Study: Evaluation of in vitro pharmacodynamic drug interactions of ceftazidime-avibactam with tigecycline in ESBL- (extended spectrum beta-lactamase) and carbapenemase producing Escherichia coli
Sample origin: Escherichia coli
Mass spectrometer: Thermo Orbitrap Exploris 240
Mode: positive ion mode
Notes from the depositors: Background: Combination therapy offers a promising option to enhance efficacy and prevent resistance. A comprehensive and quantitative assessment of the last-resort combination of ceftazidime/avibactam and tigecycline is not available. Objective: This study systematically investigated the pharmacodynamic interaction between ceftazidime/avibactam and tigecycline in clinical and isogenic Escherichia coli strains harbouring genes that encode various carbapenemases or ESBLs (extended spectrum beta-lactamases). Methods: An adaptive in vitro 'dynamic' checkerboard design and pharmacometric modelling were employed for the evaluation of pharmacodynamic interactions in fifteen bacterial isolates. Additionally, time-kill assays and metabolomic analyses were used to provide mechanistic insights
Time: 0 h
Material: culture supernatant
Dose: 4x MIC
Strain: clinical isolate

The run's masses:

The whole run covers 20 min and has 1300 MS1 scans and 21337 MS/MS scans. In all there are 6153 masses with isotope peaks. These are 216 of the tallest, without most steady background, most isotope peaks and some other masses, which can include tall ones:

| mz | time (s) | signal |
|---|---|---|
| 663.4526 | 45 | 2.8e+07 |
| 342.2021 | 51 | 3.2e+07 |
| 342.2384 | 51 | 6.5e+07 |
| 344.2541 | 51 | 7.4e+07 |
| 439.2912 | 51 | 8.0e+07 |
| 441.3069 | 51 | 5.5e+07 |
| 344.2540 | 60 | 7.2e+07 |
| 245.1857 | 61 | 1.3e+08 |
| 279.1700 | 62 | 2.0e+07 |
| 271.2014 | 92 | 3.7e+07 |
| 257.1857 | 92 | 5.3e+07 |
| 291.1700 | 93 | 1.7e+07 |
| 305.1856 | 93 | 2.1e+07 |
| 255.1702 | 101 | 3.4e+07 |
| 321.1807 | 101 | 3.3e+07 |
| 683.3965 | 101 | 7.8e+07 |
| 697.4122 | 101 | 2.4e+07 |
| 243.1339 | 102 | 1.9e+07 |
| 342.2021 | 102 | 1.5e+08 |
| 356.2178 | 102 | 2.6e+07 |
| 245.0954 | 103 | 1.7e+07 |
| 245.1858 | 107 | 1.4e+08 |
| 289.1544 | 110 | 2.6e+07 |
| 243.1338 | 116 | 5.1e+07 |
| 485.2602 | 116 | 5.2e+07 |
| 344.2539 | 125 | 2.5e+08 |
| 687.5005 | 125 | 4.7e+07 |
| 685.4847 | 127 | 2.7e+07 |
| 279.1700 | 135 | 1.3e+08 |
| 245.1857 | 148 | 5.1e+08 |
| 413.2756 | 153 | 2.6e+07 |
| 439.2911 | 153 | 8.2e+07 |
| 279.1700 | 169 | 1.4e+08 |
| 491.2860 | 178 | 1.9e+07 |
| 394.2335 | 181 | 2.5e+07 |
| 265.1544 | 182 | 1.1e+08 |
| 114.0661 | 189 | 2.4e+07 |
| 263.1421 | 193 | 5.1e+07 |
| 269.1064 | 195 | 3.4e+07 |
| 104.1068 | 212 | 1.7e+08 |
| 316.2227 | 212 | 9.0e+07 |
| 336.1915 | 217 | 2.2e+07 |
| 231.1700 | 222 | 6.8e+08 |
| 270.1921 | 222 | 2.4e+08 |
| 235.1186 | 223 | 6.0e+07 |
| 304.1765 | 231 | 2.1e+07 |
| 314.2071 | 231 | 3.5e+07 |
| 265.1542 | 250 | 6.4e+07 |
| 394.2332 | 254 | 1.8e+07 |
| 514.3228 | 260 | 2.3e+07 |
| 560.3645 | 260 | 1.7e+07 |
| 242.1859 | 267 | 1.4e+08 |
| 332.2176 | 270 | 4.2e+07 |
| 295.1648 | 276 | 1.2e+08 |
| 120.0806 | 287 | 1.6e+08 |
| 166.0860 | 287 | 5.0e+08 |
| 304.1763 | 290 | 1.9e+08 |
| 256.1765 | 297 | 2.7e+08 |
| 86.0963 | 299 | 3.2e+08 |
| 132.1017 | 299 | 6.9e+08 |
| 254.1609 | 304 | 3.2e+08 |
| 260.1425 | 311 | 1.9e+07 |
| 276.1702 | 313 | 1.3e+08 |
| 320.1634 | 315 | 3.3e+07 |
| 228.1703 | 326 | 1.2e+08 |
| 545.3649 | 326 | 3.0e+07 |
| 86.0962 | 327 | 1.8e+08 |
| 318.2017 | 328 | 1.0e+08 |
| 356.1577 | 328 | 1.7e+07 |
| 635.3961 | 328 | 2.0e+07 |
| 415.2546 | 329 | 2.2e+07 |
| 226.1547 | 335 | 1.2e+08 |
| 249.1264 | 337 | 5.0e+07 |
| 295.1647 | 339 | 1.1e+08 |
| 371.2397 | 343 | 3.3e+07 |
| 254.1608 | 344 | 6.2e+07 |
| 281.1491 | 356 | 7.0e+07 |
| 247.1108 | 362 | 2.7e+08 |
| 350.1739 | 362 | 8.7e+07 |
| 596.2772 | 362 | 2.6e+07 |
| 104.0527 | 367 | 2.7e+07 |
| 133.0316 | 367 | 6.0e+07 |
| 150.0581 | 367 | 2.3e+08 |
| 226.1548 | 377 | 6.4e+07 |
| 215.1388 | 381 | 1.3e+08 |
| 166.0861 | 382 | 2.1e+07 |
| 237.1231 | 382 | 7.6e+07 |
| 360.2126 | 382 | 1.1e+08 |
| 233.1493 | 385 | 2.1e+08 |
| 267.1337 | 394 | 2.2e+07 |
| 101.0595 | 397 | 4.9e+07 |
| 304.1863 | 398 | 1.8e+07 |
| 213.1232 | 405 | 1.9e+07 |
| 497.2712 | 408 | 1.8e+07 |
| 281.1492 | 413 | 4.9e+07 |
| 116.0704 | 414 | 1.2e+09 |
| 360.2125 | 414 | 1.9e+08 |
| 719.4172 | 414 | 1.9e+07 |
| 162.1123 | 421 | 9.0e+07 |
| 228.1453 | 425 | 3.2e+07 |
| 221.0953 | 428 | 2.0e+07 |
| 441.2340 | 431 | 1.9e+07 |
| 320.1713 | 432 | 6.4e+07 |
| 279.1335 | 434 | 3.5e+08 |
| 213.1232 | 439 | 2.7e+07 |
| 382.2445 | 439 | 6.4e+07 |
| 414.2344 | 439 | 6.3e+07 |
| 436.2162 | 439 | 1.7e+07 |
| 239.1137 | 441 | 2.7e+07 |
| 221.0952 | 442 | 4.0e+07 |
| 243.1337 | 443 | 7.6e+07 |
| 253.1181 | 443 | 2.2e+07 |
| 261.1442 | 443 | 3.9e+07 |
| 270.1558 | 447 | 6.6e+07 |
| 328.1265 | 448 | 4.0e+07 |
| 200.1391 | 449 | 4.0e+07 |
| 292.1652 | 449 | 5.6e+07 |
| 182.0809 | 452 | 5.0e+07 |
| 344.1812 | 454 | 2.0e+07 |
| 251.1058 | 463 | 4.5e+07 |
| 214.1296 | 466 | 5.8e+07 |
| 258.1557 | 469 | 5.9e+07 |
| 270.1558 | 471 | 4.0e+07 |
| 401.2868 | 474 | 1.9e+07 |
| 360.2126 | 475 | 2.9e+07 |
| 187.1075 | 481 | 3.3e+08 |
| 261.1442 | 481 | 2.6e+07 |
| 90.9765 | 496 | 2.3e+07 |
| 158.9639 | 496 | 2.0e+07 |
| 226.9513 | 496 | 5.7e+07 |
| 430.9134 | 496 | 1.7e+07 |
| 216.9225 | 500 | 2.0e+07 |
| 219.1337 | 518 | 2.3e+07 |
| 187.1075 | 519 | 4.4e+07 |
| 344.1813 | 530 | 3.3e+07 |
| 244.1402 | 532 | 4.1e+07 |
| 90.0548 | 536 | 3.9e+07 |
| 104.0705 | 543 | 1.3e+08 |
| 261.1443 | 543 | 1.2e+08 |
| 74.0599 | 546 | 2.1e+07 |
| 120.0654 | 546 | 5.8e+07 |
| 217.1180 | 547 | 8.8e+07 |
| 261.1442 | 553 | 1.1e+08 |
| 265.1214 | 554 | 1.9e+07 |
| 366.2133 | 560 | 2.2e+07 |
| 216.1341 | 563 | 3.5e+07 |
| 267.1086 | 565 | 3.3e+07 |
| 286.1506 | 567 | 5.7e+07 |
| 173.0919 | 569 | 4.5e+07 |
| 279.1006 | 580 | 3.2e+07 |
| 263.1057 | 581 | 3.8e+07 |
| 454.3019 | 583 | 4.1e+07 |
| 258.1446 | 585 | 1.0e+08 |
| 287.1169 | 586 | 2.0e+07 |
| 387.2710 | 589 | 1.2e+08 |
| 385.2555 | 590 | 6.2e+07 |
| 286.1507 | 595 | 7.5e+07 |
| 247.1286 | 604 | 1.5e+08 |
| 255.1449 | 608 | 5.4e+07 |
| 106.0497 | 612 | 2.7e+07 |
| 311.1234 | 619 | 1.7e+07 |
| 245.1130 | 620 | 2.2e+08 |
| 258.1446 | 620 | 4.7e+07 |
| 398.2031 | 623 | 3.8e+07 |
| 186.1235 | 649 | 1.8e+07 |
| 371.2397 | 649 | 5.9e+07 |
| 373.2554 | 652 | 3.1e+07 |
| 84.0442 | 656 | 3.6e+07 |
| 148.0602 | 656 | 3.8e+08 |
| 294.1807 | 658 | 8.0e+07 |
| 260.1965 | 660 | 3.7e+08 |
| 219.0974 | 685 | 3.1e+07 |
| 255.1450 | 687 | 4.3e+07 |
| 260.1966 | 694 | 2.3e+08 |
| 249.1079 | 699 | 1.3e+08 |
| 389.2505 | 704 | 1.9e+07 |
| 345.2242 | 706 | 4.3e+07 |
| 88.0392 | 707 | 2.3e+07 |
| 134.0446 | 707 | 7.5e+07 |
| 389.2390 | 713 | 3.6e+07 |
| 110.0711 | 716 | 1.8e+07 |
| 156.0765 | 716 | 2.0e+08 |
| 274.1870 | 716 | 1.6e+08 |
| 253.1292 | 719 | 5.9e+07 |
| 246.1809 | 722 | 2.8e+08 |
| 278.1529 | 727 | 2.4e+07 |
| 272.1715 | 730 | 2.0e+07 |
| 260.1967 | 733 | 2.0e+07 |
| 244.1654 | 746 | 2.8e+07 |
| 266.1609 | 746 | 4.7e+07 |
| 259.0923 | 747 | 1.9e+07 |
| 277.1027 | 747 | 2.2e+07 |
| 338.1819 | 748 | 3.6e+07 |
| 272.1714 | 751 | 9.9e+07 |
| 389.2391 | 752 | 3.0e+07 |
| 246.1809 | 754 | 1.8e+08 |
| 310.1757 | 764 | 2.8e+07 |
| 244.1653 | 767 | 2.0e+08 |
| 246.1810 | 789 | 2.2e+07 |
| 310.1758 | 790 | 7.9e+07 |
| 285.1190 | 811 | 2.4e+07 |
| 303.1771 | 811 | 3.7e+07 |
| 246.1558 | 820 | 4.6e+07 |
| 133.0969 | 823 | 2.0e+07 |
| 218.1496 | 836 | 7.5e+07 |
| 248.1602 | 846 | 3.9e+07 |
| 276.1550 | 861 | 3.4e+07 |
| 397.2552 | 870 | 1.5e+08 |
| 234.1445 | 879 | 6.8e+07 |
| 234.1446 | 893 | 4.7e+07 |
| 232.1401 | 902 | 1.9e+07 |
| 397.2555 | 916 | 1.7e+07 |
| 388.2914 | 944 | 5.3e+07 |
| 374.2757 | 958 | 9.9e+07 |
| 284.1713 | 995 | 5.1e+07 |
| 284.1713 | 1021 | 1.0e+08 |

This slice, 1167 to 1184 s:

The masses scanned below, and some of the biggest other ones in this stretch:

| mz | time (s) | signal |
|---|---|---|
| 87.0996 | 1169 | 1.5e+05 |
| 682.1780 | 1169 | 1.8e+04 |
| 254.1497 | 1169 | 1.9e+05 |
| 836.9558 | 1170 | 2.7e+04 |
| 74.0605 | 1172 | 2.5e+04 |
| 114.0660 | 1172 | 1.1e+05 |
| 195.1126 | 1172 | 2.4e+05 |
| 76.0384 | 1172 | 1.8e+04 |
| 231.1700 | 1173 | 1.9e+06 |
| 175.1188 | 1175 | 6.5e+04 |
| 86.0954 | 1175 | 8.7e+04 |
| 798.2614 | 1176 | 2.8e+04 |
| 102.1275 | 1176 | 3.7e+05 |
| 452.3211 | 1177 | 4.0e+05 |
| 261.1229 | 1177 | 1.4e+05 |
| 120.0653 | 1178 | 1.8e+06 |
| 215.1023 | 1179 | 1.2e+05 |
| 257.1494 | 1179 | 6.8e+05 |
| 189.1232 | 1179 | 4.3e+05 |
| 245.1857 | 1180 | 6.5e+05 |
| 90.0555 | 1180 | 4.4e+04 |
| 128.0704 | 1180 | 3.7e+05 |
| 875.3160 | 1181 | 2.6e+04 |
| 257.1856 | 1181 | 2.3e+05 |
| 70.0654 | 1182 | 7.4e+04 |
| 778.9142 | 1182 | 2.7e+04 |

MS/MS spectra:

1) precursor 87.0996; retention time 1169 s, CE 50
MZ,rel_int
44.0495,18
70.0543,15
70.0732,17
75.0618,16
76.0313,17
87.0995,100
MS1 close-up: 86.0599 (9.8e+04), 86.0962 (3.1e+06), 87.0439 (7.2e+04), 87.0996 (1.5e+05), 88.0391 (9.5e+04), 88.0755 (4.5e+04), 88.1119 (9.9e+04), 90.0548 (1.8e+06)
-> Composition C5H12N+; not identified further. The selected precursor is its M+1 isotope peak.

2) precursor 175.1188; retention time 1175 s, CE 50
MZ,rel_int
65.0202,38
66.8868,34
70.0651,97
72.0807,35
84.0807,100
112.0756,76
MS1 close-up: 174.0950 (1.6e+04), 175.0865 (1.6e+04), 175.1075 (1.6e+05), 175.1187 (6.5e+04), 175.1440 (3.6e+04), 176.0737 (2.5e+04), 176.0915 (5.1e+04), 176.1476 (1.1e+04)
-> Likely Arginine, NC(N)=NCCCC(N)C(=O)O (C6H14N4O2, [M+H]+). Confidence 0.72. Likely class: Carboxylic acids and derivatives. The spectrum may be mixed.
Candidates for C6H14N4O2 [M+H]+, with the chance of each:
- Arginine, NC(N)=NCCCC(N)C(=O)O 0.72
- none of these 0.28
Peak formulas, by exact mass:
- 84.0807 C5H10N+ (loss of CH5N3O2)
- 72.0807 C4H10N+ (loss of C2H5N3O2)
- 70.0651 C4H8N+ (loss of C2H7N3O2)

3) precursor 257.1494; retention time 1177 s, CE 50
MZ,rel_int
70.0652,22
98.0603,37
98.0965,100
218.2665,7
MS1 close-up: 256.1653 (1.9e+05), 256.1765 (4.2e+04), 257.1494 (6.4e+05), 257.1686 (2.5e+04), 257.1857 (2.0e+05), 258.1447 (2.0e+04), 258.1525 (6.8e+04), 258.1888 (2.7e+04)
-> Ion C12H21N2O4+, likely [M+H]+ of C12H20N2O4; structure open. Confidence 0.75. Likely class: Carboxylic acids and derivatives.
Candidates for C12H20N2O4 [M+H]+, with the chance of each:
- CCC(C)C(NC(=O)CN1CCCC1=O)C(=O)O 0.10
- CC(C)CC(NC(=O)C1CCCN1C=O)C(=O)O (in silico) 0.06
- CCC(C)C(NC(=O)C1CCCN1C=O)C(=O)O (in silico) 0.05
- CC(C)CC(NC(=O)CN1CCCC1=O)C(=O)O 0.03
- none of these 0.76
Peak formulas, by exact mass:
- 98.0965 C6H12N+ (loss of C6H9NO4)
- 98.0603 C5H8NO+ (loss of C7H13NO3)
- 70.0652 C4H8N+ (loss of C8H13NO4)

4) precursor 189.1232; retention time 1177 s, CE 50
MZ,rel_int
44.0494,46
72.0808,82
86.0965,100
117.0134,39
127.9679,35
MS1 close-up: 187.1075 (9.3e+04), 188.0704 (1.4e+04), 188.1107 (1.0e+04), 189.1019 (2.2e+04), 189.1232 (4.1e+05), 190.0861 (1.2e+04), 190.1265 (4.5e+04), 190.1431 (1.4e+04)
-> Ion C8H17N2O3+, likely [M+H]+ of C8H16N2O3; structure open. Confidence 0.79. Likely class: Carboxylic acids and derivatives.
Peak formulas, by exact mass:
- 86.0965 C5H12N+ (loss of C3H5NO3)
- 72.0808 C4H10N+ (loss of C4H7NO3)
- 44.0494 C2H6N+ (loss of C6H11NO3)

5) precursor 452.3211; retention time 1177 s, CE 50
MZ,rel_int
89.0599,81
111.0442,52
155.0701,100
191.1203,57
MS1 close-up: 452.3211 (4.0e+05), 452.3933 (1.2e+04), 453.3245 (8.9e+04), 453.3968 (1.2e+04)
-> Tentatively Bis[2-(2-butoxyethoxy)ethyl] hexandioate, CCCCOCCOCCOC(=O)CCCCC(=O)OCCOCCOCCCC or a related isomer (C22H42O8, [M+NH4]+). Confidence 0.64.
Peak formulas, by exact mass:
- 155.0701 C8H11O3+
- 111.0442 C6H7O2+
- 89.0599 C4H9O2+

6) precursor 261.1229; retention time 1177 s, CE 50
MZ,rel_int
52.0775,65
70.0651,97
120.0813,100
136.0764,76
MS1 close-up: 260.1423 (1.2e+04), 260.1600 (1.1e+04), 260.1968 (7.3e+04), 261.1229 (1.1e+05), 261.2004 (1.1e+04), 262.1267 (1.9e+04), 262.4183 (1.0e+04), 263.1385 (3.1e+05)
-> Ion C14H17N2O3+, likely [M+H]+ of C14H16N2O3; structure open. Confidence 0.83. Likely class: Carboxylic acids and derivatives.
Candidates for C14H16N2O3 [M+H]+, with the chance of each:
- cyclo(tyrosyl-prolyl), O=C1NC(Cc2ccc(O)cc2)C(=O)N2CCCC12 0.43
- none of these 0.57
Peak formulas, by exact mass:
- 136.0764 C8H10NO+ (loss of C6H7NO2)
- 120.0813 C8H10N+ (loss of C6H7NO3)
- 70.0651 C4H8N+ (loss of C10H9NO3)

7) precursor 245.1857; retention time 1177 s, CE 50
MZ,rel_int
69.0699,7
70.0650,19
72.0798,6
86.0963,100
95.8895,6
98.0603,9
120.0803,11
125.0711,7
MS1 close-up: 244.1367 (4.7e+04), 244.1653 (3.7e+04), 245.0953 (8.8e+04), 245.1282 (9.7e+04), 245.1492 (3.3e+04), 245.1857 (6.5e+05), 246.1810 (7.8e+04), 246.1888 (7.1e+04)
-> Tentatively H-Leu-Ile-OH, CCC(C)C(NC(=O)C(N)CC(C)C)C(=O)O or a related isomer (C12H24N2O3, [M+H]+). Confidence 0.56. Likely class: Carboxylic acids and derivatives.
Peak formulas, by exact mass:
- 125.0711 C6H9N2O+
- 120.0803 C8H10N+
- 98.0603 C5H8NO+ (loss of C7H17NO2)
- 86.0963 C5H12N+ (loss of C7H13NO3)
- 72.0798 C4H10N+ (loss of C8H15NO3)
- 70.0650 C4H8N+ (loss of C8H17NO3)
- 69.0699 C5H9+ (loss of C7H16N2O3)

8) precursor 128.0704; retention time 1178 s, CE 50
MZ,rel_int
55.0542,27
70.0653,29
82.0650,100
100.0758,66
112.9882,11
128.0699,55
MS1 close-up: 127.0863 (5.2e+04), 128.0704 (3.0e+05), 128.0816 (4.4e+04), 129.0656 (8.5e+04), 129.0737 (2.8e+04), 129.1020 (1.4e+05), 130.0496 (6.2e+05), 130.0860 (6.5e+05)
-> Ion C6H10NO2+, likely [M+H]+ of C6H9NO2; structure open. Confidence 0.85.
Candidates for C6H9NO2 [M+H]+, with the chance of each:
- 3,5-dimethyl-2,3-dihydro-1,4-oxazin-6-one, CC1=NC(C)COC1=O 0.28
- none of these 0.72
Peak formulas, by exact mass:
- 128.0699 C6H10NO2+ (precursor)
- 100.0758 C5H10NO+ (loss of CO)
- 82.0650 C5H8N+ (loss of CH2O2)
- 70.0653 C4H8N+ (loss of C2H2O2)
- 55.0542 C4H7+ (loss of C2H3NO2)

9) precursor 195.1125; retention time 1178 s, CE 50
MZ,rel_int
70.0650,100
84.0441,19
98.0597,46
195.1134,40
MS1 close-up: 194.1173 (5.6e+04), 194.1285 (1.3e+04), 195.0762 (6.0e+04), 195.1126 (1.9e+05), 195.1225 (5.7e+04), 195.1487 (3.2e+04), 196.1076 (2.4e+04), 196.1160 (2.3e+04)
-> Ion C10H15N2O2+, likely [M+H]+ of C10H14N2O2; structure open. Confidence 0.82.
Candidates for C10H14N2O2 [M+H]+, with the chance of each:
- O=C1C2CCCN2C(=O)C2CCCN12 0.37
- none of these 0.63
Peak formulas, by exact mass:
- 195.1134 C10H15N2O2+ (precursor)
- 98.0597 C5H8NO+ (loss of C5H7NO)
- 84.0441 C4H6NO+ (loss of C6H9NO)
- 70.0650 C4H8N+ (loss of C6H7NO2)

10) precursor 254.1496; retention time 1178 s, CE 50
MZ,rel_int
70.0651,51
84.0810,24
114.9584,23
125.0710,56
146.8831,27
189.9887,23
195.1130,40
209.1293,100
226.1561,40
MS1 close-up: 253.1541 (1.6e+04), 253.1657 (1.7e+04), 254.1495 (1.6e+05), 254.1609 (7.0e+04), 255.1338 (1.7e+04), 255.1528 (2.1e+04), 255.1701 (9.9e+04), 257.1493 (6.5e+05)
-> Ion formula probably C12H20N3O3+. This scan alone may not settle the call.

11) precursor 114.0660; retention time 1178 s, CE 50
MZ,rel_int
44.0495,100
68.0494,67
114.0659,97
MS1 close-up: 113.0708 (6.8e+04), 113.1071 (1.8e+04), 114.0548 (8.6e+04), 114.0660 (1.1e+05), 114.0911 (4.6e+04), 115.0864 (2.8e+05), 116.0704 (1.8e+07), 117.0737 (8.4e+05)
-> Tentatively Creatinine, CN1CC(=O)NC1=N (C4H7N3O, [M+H]+). Confidence 0.51. The spectrum may be mixed.
Candidates for C4H7N3O [M+H]+, with the chance of each:
- Creatinine, CN1CC(=O)NC1=N 0.51
- none of these 0.49
Peak formulas, by exact mass:
- 114.0659 C4H8N3O+ (precursor)
- 44.0495 C2H6N+ (loss of C2H2N2O)

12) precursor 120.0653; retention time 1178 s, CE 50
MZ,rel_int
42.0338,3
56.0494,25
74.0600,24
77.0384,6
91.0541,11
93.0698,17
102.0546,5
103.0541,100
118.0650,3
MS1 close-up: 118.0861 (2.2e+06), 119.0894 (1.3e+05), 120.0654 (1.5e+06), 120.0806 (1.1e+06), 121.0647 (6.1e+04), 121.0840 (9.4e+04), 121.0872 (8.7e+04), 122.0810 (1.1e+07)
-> Composition C4H10NO3+; not identified further.

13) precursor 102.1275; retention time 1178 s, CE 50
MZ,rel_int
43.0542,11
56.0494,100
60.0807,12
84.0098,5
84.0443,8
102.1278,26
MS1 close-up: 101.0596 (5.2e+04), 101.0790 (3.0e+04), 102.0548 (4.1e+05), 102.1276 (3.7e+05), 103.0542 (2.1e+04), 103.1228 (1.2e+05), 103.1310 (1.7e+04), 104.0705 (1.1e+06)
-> Ion C6H16N+, likely [M+H]+ of C6H15N; structure open. The spectrum may be mixed.

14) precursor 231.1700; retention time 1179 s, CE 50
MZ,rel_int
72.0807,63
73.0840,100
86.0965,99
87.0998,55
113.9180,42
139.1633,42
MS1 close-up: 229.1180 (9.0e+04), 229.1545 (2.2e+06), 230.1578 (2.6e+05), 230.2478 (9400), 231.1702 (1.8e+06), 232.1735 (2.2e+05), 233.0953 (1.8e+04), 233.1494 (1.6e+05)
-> Composition C11H23N2O3+; not identified further. Some main peaks are unassigned, so the spectrum may be mixed.

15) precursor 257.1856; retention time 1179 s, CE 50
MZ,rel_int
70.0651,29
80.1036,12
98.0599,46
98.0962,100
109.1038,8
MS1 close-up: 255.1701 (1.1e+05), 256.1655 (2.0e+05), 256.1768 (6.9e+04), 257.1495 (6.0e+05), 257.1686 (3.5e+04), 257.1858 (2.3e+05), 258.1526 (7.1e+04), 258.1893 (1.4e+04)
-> Ion formula probably C13H25N2O3+. Confidence 0.83. The spectrum may be mixed.
Peak formulas, by exact mass:
- 98.0962 C6H12N+ (loss of C7H13NO3)
- 98.0599 C5H8NO+ (loss of C8H17NO2)
- 70.0651 C4H8N+ (loss of C9H17NO3)

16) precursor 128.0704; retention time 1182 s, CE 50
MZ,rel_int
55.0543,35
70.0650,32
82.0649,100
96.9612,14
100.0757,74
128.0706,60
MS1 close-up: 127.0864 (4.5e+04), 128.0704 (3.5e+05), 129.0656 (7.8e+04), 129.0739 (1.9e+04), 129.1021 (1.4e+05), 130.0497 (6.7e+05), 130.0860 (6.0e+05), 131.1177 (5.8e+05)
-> Ion C6H10NO2+, likely [M+H]+ of C6H9NO2; structure open. Confidence 0.80.
Peak formulas, by exact mass:
- 128.0706 C6H10NO2+ (precursor)
- 100.0757 C5H10NO+ (loss of CO)
- 82.0649 C5H8N+ (loss of CH2O2)
- 70.0650 C4H8N+ (loss of C2H2O2)
- 55.0543 C4H7+ (loss of C2H3NO2)

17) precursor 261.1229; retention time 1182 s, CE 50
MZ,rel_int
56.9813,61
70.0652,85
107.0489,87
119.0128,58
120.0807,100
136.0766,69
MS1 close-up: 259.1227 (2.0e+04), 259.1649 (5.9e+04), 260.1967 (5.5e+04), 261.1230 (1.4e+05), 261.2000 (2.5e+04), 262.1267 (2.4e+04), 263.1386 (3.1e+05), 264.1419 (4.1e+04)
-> [M+H]+ of C14H16N2O3: cyclo(tyrosyl-prolyl), O=C1NC(Cc2ccc(O)cc2)C(=O)N2CCCC12, or an isomer much like it. Confidence 0.92. Likely class: Carboxylic acids and derivatives.
Candidates for C14H16N2O3 [M+H]+, with the chance of each:
- cyclo(tyrosyl-prolyl), O=C1NC(Cc2ccc(O)cc2)C(=O)N2CCCC12 0.45
- none of these 0.55
Peak formulas, by exact mass:
- 120.0807 C8H10N+ (loss of C6H7NO3)
- 107.0489 C7H7O+ (loss of C7H10N2O2)
- 70.0652 C4H8N+ (loss of C10H9NO3)

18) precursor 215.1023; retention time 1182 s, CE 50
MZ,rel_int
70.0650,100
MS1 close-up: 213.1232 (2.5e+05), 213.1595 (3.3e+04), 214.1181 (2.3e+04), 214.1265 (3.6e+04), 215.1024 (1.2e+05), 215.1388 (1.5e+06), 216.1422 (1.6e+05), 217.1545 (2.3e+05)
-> Composition C9H15N2O4+; not identified further. Confidence 0.97.
Peak formulas, by exact mass:
- 70.0650 C4H8N+ (loss of C5H7NO4)

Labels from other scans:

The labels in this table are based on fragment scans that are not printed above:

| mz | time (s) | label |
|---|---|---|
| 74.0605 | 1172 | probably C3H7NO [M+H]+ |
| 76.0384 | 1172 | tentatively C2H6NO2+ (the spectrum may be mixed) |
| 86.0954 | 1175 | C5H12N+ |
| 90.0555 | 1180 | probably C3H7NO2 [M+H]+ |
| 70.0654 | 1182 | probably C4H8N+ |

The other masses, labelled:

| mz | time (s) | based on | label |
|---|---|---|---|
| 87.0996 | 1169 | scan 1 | perhaps an isotope peak of C5H12N+ |
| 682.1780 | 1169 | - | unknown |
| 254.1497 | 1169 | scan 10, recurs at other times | tentatively C12H20N3O3+ (perhaps background, or a peak's tail) |
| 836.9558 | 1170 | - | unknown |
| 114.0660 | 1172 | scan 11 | tentatively Creatinine, C4H7N3O [M+H]+ (the spectrum may be mixed) |
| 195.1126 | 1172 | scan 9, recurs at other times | probably C10H14N2O2 [M+H]+ (perhaps background, or a peak's tail) |
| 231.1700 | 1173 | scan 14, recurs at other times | probably C11H23N2O3+ (the spectrum may be mixed) (perhaps background, or a peak's tail) |
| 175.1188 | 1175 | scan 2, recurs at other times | likely Arginine, C6H14N4O2 [M+H]+ (the spectrum may be mixed) (perhaps background, or a peak's tail) |
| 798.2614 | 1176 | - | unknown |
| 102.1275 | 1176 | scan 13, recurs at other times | probably C6H15N [M+H]+ (the spectrum may be mixed) (perhaps background, or a peak's tail) |
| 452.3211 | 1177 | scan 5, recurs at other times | tentatively Bis[2-(2-butoxyethoxy)ethyl] hexandioate or an isomer, C22H42O8 [M+NH4]+, usually a lab contaminant (perhaps background, or a peak's tail) |
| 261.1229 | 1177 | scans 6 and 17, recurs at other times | cyclo(tyrosyl-prolyl) or an isomer, C14H16N2O3 [M+H]+ (perhaps background, or a peak's tail) |
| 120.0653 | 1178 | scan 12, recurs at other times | probably C4H10NO3+ (perhaps background, or a peak's tail) |
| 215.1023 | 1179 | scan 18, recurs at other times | C9H15N2O4+ (perhaps background, or a peak's tail) |
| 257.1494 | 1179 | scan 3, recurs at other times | probably C12H20N2O4 [M+H]+ (perhaps background, or a peak's tail) |
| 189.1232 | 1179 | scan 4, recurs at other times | probably C8H16N2O3 [M+H]+ (perhaps background, or a peak's tail) |
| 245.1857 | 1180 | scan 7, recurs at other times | tentatively H-Leu-Ile-OH or an isomer, C12H24N2O3 [M+H]+ (perhaps background, or a peak's tail) |
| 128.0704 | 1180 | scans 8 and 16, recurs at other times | probably C6H9NO2 [M+H]+ (perhaps background, or a peak's tail) |
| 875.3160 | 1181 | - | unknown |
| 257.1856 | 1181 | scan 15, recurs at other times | tentatively C13H25N2O3+ (the spectrum may be mixed) (perhaps background, or a peak's tail) |
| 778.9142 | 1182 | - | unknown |